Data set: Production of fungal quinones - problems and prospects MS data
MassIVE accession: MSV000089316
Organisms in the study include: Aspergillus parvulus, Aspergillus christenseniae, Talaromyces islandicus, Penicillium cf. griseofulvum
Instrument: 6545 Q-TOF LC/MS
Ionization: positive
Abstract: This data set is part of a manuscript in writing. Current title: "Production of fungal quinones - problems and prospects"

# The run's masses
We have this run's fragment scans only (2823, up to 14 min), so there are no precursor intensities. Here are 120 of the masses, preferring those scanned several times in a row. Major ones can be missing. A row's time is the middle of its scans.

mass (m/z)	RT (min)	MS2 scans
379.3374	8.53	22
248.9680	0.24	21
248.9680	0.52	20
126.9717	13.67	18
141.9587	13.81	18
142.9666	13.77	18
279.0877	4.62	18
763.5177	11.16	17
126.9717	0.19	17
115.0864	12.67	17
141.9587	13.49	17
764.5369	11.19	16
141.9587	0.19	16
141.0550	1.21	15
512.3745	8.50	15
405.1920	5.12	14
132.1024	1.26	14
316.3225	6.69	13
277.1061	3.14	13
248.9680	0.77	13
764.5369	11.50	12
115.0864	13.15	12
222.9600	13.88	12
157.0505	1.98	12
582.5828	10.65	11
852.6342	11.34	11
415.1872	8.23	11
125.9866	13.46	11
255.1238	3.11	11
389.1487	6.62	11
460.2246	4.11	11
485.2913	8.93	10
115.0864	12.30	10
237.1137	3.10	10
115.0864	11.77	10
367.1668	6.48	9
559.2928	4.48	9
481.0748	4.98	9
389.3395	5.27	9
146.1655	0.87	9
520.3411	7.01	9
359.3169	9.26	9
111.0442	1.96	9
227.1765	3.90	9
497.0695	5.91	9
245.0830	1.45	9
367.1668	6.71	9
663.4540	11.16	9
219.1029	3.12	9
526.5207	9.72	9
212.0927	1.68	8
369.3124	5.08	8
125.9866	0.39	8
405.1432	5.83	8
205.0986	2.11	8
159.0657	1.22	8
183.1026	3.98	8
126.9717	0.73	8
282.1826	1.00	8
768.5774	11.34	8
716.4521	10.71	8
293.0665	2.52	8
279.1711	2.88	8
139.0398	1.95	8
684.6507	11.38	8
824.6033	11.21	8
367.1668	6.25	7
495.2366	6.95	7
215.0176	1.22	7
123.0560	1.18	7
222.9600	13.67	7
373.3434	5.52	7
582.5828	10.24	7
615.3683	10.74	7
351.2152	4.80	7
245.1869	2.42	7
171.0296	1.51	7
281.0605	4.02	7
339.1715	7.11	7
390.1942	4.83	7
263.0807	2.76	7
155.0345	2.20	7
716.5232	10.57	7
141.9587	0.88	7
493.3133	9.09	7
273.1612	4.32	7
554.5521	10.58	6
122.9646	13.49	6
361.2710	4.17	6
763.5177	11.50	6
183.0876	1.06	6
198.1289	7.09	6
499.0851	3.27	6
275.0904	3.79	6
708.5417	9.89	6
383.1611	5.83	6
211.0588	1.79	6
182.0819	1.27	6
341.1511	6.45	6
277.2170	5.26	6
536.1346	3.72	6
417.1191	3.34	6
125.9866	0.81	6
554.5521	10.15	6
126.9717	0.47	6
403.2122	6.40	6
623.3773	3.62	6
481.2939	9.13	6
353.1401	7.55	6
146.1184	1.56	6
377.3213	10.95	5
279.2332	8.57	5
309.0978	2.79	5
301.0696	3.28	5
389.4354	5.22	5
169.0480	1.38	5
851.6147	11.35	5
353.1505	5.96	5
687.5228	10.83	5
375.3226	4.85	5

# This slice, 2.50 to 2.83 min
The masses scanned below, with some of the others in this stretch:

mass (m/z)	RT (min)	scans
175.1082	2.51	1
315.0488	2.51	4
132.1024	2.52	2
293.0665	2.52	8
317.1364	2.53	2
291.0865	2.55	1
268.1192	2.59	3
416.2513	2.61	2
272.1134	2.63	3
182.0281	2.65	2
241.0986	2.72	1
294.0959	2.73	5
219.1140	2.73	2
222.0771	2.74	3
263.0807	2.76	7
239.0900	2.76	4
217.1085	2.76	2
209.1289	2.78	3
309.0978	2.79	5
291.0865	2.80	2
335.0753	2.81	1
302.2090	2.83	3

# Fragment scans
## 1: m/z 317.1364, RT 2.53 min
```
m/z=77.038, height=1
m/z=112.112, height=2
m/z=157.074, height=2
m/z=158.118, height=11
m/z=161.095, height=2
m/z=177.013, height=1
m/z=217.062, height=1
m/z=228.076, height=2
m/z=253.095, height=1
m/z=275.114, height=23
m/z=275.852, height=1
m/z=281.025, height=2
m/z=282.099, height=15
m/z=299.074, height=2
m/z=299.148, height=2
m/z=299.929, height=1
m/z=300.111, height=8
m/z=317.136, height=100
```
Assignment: Precursor loses H2O + NH3 to 282.099. Small ions: 158.118 C8H16NO2+, 112.112 C7H14N+, 77.038 C6H5+. Ranked ion formulas (unconfirmed): C12H22N4O4P+ 0.15.

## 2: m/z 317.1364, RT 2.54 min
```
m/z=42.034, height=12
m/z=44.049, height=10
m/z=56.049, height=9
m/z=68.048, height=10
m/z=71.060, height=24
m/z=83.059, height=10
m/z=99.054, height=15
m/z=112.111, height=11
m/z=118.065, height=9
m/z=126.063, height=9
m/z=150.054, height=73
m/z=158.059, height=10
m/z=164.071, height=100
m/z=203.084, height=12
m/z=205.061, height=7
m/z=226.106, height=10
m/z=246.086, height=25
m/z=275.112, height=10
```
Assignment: Small ions: 118.065 C8H8N+, 112.111 C7H14N+, 71.060 C3H7N2+, 56.049 C3H6N+, 44.049 C2H6N+, 42.034 C2H4N+. Ranked ion formulas (unconfirmed): C13H21N2O7+ 0.34.

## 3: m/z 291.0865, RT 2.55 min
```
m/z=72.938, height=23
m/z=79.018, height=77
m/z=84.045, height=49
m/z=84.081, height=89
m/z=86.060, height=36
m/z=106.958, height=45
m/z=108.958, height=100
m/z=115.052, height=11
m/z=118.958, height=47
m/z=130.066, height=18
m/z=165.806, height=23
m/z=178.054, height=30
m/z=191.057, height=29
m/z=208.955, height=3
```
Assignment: Precursor loses C6H8O6 to 115.052. Small ions: 86.060 C4H8NO+, 84.081 C5H10N+, 84.045 C4H6NO+, 79.018 C5H3O+. Possible markers: 84.081 (lysine or pipecolate immonium), 84.045 (glutamate or glutamine fragment).

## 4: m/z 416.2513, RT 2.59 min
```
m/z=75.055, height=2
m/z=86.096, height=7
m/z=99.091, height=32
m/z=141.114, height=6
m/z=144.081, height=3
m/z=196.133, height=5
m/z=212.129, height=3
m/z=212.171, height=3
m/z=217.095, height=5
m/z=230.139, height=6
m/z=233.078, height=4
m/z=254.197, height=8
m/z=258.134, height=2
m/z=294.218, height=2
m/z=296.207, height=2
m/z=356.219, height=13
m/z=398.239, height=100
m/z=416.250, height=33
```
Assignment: Precursor loses H2O to 398.239. Small ions: 99.091 C5H11N2+, 86.096 C5H12N+. Ranked ion formulas (unconfirmed): C18H34N5O6+ 0.25.

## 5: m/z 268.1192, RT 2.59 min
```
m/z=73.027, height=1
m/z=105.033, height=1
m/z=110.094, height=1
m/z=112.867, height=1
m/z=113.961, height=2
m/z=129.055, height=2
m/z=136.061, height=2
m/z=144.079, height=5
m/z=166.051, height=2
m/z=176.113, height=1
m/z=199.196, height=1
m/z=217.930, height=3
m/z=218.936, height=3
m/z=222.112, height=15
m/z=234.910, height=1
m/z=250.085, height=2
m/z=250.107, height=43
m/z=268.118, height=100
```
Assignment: Likely formula C13H17NO5 ([M+H]+, ion C13H18NO5+).
Fragment ions:
- 129.055: C6H9O3+
- 136.061: C4H10NO4+
- 144.079: C10H10N+
- 166.051: C8H8NO3+
- 222.112: C12H16NO3+ (CH2O2 lost)
- 250.107: C13H16NO4+ (H2O lost)
- 268.118: precursor

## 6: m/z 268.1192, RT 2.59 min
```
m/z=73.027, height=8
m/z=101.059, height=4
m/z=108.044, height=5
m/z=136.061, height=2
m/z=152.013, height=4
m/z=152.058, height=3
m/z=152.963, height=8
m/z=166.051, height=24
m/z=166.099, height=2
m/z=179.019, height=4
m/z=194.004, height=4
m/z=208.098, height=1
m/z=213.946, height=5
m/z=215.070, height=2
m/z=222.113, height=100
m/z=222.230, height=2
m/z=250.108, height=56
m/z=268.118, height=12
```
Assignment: Likely formula C13H17NO5 ([M+H]+, ion C13H18NO5+).
Fragment ions:
- 73.027: C3H5O2+
- 101.059: C5H9O2+
- 108.044: C6H6NO+
- 166.051: C8H8NO3+
- 222.113: C12H16NO3+ (CH2O2 lost)
- 250.108: C13H16NO4+ (H2O lost)
- 268.118: precursor

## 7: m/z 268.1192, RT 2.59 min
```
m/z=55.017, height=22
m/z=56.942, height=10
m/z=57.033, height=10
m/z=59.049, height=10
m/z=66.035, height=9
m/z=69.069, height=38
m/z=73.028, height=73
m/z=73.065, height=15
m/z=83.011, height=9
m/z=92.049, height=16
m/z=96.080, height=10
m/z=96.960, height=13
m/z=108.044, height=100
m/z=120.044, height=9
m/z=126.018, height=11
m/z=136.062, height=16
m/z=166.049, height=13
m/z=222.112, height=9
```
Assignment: Likely formula C13H17NO5 ([M+H]+, ion C13H18NO5+).
Fragment ions:
- 55.017: C3H3O+
- 57.033: C3H5O+
- 59.049: C3H7O+
- 66.035: C4H4N+
- 69.069: C5H9+
- 73.028: C3H5O2+
- 73.065: C4H9O+
- 83.011: C4H3O2+
- 92.049: C6H6N+
- 96.080: C6H10N+
- 108.044: C6H6NO+
- 120.044: C7H6NO+
- 126.018: C5H4NO3+
- 166.049: C8H8NO3+
- 222.112: C12H16NO3+ (CH2O2 lost)

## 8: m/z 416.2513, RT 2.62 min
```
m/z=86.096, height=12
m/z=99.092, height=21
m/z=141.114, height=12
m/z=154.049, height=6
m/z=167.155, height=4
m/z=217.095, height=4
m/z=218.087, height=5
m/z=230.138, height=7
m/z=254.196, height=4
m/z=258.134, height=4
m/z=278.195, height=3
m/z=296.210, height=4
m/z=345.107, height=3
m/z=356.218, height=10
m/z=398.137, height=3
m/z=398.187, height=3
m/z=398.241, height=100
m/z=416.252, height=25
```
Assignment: Small ions: 99.092 C5H11N2+, 86.096 C5H12N+. Ranked ion formulas (unconfirmed): C18H34N5O6+ 0.19.

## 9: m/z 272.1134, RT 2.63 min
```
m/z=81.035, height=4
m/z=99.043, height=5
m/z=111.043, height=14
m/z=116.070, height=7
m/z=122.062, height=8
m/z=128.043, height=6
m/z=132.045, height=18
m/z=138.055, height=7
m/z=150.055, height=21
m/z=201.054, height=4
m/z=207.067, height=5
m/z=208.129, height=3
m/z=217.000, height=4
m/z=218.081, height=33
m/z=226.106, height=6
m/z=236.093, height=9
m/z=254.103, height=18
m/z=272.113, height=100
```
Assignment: Likely formula C12H17NO6 ([M+H]+, ion C12H18NO6+).
Fragment ions:
- 99.043: C5H7O2+
- 111.043: C6H7O2+
- 116.070: C5H10NO2+
- 132.045: C8H6NO+
- 138.055: C7H8NO2+
- 150.055: C8H8NO2+
- 201.054: C12H9O3+
- 218.081: C12H12NO3+ (3 H2O lost)
- 226.106: C11H16NO4+ (CH2O2 lost)
- 236.093: C12H14NO4+ (2 H2O lost)
- 254.103: C12H16NO5+ (H2O lost)
- 272.113: precursor

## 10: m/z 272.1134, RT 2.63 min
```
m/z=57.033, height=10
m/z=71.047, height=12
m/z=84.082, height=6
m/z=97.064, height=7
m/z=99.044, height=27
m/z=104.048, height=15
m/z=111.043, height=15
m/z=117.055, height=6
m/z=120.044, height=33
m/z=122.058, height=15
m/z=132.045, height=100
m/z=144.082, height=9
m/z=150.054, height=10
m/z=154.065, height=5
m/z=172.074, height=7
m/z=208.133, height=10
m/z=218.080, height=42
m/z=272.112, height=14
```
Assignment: Tentatively O=C(O)c1ccccc1NCC(O)C(O)C(O)CO (C12H17NO6, [M+H]+). Class: Benzene and substituted derivatives.
Candidates for C12H17NO6 [M+H]+, with the chance of each:
- O=C(O)c1ccccc1NCC(O)C(O)C(O)CO (0.69)
- other (0.31)
Fragment ions:
- 57.033: C3H5O+
- 71.047: C4H7O+
- 84.082: C5H10N+
- 97.064: C6H9O+
- 99.044: C5H7O2+
- 104.048: C7H6N+
- 111.043: C6H7O2+
- 117.055: C5H9O3+
- 120.044: C7H6NO+
- 122.058: C7H8NO+
- 132.045: C8H6NO+
- 150.054: C8H8NO2+
- 154.065: C11H8N+
- 172.074: C11H10NO+
- 218.080: C12H12NO3+ (3 H2O lost)
- 272.112: precursor

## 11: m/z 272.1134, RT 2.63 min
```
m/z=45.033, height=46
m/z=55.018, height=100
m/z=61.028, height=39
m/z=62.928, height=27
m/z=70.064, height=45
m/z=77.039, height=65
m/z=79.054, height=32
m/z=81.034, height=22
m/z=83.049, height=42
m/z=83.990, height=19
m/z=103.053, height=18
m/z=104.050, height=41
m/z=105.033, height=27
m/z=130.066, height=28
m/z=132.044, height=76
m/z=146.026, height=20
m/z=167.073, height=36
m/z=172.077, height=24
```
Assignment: Likely formula C12H17NO6 ([M+H]+, ion C12H18NO6+). This scan alone may not settle the call.
Candidates for C12H17NO6 [M+H]+, with the chance of each:
- O=C(O)c1ccccc1NCC(O)C(O)C(O)CO (0.41)
- O=C(O)c1ccc(NCC(O)C(O)C(O)CO)cc1 (in silico) (0.05)
- other (0.54)
Fragment ions:
- 45.033: C2H5O+
- 55.018: C3H3O+
- 61.028: C2H5O2+
- 70.064: C4H8N+
- 77.039: C6H5+
- 79.054: C6H7+
- 81.034: C5H5O+
- 83.049: C5H7O+
- 103.053: C8H7+
- 104.050: C7H6N+
- 105.033: C7H5O+
- 130.066: C9H8N+
- 132.044: C8H6NO+

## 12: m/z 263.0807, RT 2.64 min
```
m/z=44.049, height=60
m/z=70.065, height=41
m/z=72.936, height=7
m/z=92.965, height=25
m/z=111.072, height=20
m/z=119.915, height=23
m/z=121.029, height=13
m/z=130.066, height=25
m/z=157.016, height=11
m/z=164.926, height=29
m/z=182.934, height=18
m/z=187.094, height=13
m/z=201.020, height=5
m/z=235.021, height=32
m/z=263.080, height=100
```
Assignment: Ion formula C14H12N2NaO2+; adduct and structure open. Another ion of the same compound would help confirm this.

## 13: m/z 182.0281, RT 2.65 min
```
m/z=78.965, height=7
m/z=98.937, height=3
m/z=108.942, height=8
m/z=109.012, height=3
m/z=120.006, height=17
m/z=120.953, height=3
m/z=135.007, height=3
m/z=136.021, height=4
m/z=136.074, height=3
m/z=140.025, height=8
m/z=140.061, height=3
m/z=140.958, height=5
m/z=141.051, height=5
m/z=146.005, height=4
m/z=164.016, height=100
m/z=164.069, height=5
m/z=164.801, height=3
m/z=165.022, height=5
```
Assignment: Likely formula C8H7NO2S ([M+H]+, ion C8H8NO2S+).
Fragment ions:
- 164.016: C8H6NOS+ (H2O lost)

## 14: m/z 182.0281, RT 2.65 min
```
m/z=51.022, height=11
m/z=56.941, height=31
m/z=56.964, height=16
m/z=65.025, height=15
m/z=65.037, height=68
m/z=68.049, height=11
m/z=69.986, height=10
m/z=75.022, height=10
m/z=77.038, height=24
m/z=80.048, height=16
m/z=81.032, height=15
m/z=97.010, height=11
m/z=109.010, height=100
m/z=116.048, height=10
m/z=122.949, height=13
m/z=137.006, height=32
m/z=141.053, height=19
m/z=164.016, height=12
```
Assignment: Best ion formula, uncertain: C8H8NO2S+.
Fragment ions:
- 51.022: C4H3+
- 65.037: C5H5+
- 68.049: C4H6N+
- 77.038: C6H5+
- 81.032: C5H5O+
- 97.010: C5H5S+ (C3H3NO2 lost)
- 109.010: C6H5S+ (C2H3NO2 lost)
- 116.048: C8H6N+ (H2O2S lost)
- 137.006: C7H5OS+ (CH3NO lost)
- 164.016: C8H6NOS+ (H2O lost)

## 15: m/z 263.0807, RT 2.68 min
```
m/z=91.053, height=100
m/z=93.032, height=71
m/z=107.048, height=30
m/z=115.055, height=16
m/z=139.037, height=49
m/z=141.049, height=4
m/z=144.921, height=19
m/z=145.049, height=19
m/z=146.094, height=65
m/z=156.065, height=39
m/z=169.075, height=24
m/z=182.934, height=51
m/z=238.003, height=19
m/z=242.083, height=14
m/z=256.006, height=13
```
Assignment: Best ion formula, uncertain: C14H12N2NaO2+. Another ion of the same compound would help confirm this.
Fragment ions:
- 107.048: C7H7O+
- 115.055: C9H7+
- 169.075: C11H9N2+ (C3H3NaO2 lost)

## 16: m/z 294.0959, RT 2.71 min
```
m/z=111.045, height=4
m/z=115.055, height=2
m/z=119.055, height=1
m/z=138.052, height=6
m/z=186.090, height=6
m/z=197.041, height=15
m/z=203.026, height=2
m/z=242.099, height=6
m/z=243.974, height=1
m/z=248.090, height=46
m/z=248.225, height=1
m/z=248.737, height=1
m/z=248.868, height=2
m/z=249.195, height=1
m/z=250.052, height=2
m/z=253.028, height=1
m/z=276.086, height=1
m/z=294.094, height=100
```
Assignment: Precursor loses CH2O2 to 248.090. Small ions: 111.045 C6H7O2+. Ranked ion formulas (unconfirmed): C12H17NNaO6+ 0.33.

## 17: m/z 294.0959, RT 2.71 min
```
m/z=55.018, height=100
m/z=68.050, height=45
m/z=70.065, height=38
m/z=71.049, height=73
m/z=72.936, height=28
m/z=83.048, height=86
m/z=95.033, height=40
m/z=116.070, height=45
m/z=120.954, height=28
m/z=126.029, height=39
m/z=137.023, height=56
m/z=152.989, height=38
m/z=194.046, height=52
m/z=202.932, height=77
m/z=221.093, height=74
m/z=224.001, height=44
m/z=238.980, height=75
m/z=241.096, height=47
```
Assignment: Best ion formula, uncertain: C14H16NO6+. This scan alone may not settle the call.
Fragment ions:
- 55.018: C3H3O+
- 68.050: C4H6N+
- 70.065: C4H8N+
- 71.049: C4H7O+
- 83.048: C5H7O+
- 95.033: C2H7O4+
- 116.070: C5H10NO2+
- 137.023: C7H5O3+

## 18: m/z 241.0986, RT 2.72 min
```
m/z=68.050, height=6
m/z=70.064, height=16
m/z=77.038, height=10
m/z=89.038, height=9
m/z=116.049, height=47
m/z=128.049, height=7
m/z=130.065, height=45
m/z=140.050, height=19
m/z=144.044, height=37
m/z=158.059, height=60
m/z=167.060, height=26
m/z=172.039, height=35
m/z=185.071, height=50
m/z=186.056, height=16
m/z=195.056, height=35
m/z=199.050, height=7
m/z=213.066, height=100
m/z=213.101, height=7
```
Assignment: Ion formula C14H13N2O2+; adduct and structure open.
Fragment ions:
- 68.050: C4H6N+
- 70.064: C4H8N+
- 77.038: C6H5+
- 89.038: C7H5+
- 116.049: C8H6N+
- 128.049: C9H6N+
- 130.065: C9H8N+
- 140.050: C10H6N+
- 144.044: C9H6NO+ (C5H7NO lost)
- 158.059: C10H8NO+ (C4H5NO lost)
- 167.060: C11H7N2+ (C3H6O2 lost)
- 172.039: C10H6NO2+ (C4H7N lost)
- 185.071: C11H9N2O+ (C3H4O lost)
- 186.056: C11H8NO2+ (C3H5N lost)
- 195.056: C12H7N2O+ (C2H6O lost)
- 199.050: C11H7N2O2+ (C3H6 lost)
- 213.066: C12H9N2O2+ (C2H4 lost)
- 213.101: C13H13N2O+ (CO lost)

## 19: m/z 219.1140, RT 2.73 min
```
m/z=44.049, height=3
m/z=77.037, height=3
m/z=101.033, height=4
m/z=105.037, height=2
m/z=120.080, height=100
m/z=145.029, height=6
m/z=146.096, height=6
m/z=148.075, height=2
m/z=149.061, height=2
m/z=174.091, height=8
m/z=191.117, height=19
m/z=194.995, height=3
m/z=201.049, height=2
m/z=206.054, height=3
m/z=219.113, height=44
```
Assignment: Ion formula C12H15N2O2+; adduct and structure open. Class: Carboxylic acids and derivatives.
Candidates for C12H14N2O2 [M+H]+, with the chance of each:
- Cyclo(L-Phe-Ala), CC1NC(=O)C(Cc2ccccc2)NC1=O (0.46)
- other (0.54)
Fragment ions:
- 120.080: C8H10N+ (C4H5NO2 lost)
- 145.029: C9H5O2+ (C3H10N2 lost)
- 146.096: C10H12N+ (C2H3NO2 lost)
- 174.091: C11H12NO+ (CH3NO lost)
- 191.117: C11H15N2O+ (CO lost)
- 219.113: precursor

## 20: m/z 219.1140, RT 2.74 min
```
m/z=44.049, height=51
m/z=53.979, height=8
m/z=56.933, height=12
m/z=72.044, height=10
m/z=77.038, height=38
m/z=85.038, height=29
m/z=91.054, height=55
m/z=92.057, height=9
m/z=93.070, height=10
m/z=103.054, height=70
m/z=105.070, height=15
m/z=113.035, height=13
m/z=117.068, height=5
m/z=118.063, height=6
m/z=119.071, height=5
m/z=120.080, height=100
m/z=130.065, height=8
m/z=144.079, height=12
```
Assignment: Likely formula C12H14N2O2 ([M+H]+, ion C12H15N2O2+). Class: Carboxylic acids and derivatives.
Candidates for C12H14N2O2 [M+H]+, with the chance of each:
- 3-benzyl-1-methylpiperazine-2,5-dione, CN1CC(=O)NC(Cc2ccccc2)C1=O (0.49)
- Cyclo(L-Phe-Ala), CC1NC(=O)C(Cc2ccccc2)NC1=O (0.17)
- other (0.34)
Fragment ions:
- 44.049: C2H6N+
- 72.044: C3H6NO+
- 77.038: C6H5+
- 85.038: C3H5N2O+
- 91.054: C7H7+
- 93.070: C7H9+
- 103.054: C8H7+
- 105.070: C8H9+
- 113.035: C4H5N2O2+
- 117.068: C9H9+
- 120.080: C8H10N+ (C4H5NO2 lost)
- 130.065: C9H8N+ (C3H7NO2 lost)
- 144.079: C10H10N+ (C2H5NO2 lost)

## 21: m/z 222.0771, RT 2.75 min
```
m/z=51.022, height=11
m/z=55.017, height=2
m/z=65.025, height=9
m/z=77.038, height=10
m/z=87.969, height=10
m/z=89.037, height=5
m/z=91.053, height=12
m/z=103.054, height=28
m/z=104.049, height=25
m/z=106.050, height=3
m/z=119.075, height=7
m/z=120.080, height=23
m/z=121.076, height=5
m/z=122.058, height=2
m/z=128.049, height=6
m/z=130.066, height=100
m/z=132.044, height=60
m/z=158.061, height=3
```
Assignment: Likely formula C11H11NO4 ([M+H]+, ion C11H12NO4+).
Candidates for C11H11NO4 [M+H]+, with the chance of each:
- 1,2,3,4-tetrahydroquinoline-2,4-dicarboxylic acid, O=C(O)C1CC(C(=O)O)c2ccccc2N1 (0.06)
- O=C(O)C(O)CC1C(=O)Nc2ccccc21 (in silico) (0.04)
- other (0.90)
Fragment ions:
- 51.022: C4H3+
- 77.038: C6H5+
- 89.037: C7H5+
- 91.053: C7H7+
- 103.054: C8H7+
- 104.049: C7H6N+
- 120.080: C8H10N+
- 128.049: C9H6N+ (C2H6O4 lost)
- 130.066: C9H8N+ (C2H4O4 lost)
- 132.044: C8H6NO+ (C3H6O3 lost)

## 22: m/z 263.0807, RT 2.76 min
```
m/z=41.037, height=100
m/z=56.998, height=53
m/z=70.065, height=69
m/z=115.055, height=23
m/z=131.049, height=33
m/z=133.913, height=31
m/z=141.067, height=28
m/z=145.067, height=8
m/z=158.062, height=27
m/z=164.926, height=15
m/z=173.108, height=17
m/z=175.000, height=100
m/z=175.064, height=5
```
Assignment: Likely formula C14H12N2O2 ([M+Na]+, ion C14H12N2NaO2+). Another ion of the same compound would help confirm this.
Fragment ions:
- 41.037: C3H5+
- 56.998: C2HO2+
- 70.065: C4H8N+
- 115.055: C9H7+
- 131.049: C9H7O+

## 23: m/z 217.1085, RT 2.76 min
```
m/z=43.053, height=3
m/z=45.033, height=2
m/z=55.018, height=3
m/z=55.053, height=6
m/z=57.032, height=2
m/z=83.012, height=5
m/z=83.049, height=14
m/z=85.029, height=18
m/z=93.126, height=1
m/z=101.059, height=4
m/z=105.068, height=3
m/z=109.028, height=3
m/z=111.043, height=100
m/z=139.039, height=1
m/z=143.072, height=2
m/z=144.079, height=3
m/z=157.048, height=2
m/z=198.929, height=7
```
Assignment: Best ion formula, uncertain: C10H17O5+.
Fragment ions:
- 55.053: C4H7+
- 83.012: C4H3O2+
- 83.049: C5H7O+
- 85.029: C4H5O2+
- 101.059: C5H9O2+
- 111.043: C6H7O2+

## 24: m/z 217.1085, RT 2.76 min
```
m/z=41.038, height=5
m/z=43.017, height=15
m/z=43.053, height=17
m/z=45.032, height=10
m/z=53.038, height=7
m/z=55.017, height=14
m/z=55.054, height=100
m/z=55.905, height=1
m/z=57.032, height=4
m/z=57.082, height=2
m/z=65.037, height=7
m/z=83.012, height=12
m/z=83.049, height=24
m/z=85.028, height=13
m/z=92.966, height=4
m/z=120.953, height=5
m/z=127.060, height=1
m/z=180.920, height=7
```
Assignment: Likely formula C10H16O5 ([M+H]+, ion C10H17O5+).
Fragment ions:
- 41.038: C3H5+
- 43.017: C2H3O+
- 43.053: C3H7+
- 45.032: C2H5O+
- 53.038: C4H5+
- 55.017: C3H3O+
- 55.054: C4H7+
- 65.037: C5H5+
- 83.012: C4H3O2+
- 83.049: C5H7O+
- 85.028: C4H5O2+

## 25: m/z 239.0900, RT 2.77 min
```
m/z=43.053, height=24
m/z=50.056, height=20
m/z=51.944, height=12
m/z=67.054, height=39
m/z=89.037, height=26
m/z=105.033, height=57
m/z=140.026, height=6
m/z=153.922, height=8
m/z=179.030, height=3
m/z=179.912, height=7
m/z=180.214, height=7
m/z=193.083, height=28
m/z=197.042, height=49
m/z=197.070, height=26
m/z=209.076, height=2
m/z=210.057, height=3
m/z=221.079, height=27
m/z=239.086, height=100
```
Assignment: Elutes with scan 24, and the two masses fit one molecule, C10H16O5, as [M+H]+ there and [M+Na]+ here. The ion is then C10H16NaO5+.
Fragment ions:
- 43.053: C3H7+
- 67.054: C5H7+
- 105.033: C7H5O+
- 179.030: C7H8NaO4+ (C3H8O lost)
- 193.083: C9H14NaO3+ (CH2O2 lost)
- 197.042: C7H10NaO5+ (C3H6 lost)
- 221.079: C10H14NaO4+ (H2O lost)
- 239.086: precursor

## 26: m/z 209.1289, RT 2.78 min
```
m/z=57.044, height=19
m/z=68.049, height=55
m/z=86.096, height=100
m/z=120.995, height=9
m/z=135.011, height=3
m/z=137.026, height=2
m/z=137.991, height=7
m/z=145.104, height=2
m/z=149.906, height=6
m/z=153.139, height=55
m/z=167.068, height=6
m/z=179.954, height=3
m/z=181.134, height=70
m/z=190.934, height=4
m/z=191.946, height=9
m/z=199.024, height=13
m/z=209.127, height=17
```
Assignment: Best ion formula, uncertain: C11H17N2O2+.
Fragment ions:
- 57.044: C2H5N2+
- 68.049: C4H6N+
- 86.096: C5H12N+
- 153.139: C9H17N2+ (C2O2 lost)
- 181.134: C10H17N2O+ (CO lost)
- 209.127: precursor

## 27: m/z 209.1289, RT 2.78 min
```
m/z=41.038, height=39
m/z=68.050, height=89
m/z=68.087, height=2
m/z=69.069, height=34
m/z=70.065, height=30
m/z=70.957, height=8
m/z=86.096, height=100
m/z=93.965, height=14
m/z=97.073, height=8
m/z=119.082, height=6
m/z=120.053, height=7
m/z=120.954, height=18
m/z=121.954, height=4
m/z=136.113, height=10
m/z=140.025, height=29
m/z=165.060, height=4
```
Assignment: Ion formula C11H17N2O2+; adduct and structure open.
Fragment ions:
- 41.038: C3H5+
- 68.050: C4H6N+
- 69.069: C5H9+
- 70.065: C4H8N+
- 86.096: C5H12N+
- 119.082: C4H11N2O2+ (C7H6 lost)
- 136.113: C9H14N+ (C2H3NO2 lost)

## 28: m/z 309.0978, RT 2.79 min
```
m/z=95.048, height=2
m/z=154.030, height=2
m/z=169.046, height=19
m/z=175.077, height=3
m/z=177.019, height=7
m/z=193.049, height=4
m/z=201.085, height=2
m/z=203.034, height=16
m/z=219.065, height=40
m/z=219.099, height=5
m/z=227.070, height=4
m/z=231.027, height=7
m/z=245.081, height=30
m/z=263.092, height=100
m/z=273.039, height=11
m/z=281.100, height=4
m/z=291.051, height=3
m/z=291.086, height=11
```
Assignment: Best ion formula, uncertain: C13H18NaO7+. This scan alone may not settle the call.

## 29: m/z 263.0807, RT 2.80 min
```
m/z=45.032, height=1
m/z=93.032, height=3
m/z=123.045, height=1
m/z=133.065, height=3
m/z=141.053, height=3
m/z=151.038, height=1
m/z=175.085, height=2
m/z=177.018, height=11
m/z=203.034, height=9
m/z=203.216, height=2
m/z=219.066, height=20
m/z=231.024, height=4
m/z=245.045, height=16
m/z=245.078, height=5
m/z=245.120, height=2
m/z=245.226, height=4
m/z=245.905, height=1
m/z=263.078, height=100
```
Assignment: Likely formula C14H12N2O2 ([M+Na]+, ion C14H12N2NaO2+). Another ion of the same compound would help confirm this.
Fragment ions:
- 45.032: C2H5O+
- 93.032: C6H5O+
- 123.045: C7H7O2+
- 133.065: C9H9O+
- 263.078: precursor

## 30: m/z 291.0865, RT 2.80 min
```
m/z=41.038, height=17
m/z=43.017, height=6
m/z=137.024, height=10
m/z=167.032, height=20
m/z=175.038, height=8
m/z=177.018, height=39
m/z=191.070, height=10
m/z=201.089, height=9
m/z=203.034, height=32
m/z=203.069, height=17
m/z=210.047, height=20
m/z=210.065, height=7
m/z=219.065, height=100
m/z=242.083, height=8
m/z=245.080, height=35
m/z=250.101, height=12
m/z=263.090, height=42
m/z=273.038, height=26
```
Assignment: Best ion formula, uncertain: C15H15O6+.
Fragment ions:
- 41.038: C3H5+
- 43.017: C2H3O+
- 137.024: C7H5O3+
- 167.032: C8H7O4+
- 175.038: C10H7O3+
- 177.018: C9H5O4+
- 191.070: C11H11O3+
- 201.089: C13H13O2+ (C2H2O4 lost)
- 203.034: C11H7O4+ (C4H8O2 lost)
- 203.069: C12H11O3+ (C3H4O3 lost)
- 219.065: C12H11O4+ (C3H4O2 lost)
- 245.080: C14H13O4+ (CH2O2 lost)
- 263.090: C14H15O5+ (CO lost)

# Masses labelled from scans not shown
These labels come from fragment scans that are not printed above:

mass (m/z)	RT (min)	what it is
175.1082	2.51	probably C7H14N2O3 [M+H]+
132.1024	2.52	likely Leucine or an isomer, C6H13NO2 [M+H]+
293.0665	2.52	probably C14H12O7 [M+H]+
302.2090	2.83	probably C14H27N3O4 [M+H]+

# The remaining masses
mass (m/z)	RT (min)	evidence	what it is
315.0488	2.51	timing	probably [M+Na]+ of the molecule that gives 293.0665 (C14H12O7)
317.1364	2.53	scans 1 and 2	unassigned
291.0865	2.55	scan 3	unassigned
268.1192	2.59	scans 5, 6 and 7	probably C13H17NO5 [M+H]+
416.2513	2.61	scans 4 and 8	unassigned
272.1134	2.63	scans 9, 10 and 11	tentatively O=C(O)c1ccccc1NCC(O)C(O)C(O)CO, C12H17NO6 [M+H]+
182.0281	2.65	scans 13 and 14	probably C8H7NO2S [M+H]+
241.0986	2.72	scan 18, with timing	probably [M+H]+ of the molecule that gives 263.0807 (C14H12N2O2)
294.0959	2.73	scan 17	tentatively C14H16NO6+
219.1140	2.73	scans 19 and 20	probably C12H14N2O2 [M+H]+
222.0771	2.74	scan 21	probably C11H11NO4 [M+H]+
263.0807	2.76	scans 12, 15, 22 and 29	probably C14H12N2O2 [M+Na]+
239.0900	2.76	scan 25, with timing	probably [M+Na]+ of the molecule that gives 217.1085 (C10H16O5)
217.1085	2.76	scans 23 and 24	probably C10H16O5 [M+H]+
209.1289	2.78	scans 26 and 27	tentatively C11H17N2O2+
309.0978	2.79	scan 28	tentatively C13H18NaO7+
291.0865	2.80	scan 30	tentatively C15H15O6+
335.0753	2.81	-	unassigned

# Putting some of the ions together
- At 2.52 min, 2 masses probably come from one molecule, C14H12O7: 293.0665 [M+H]+ and 315.0488 [M+Na]+.
- At 2.76 min, 2 masses probably come from one molecule, C14H12N2O2: 263.0807 [M+Na]+ and 241.0986 [M+H]+.
- At 2.76 min, 2 masses probably come from one molecule, C10H16O5: 217.1085 [M+H]+ and 239.0900 [M+Na]+.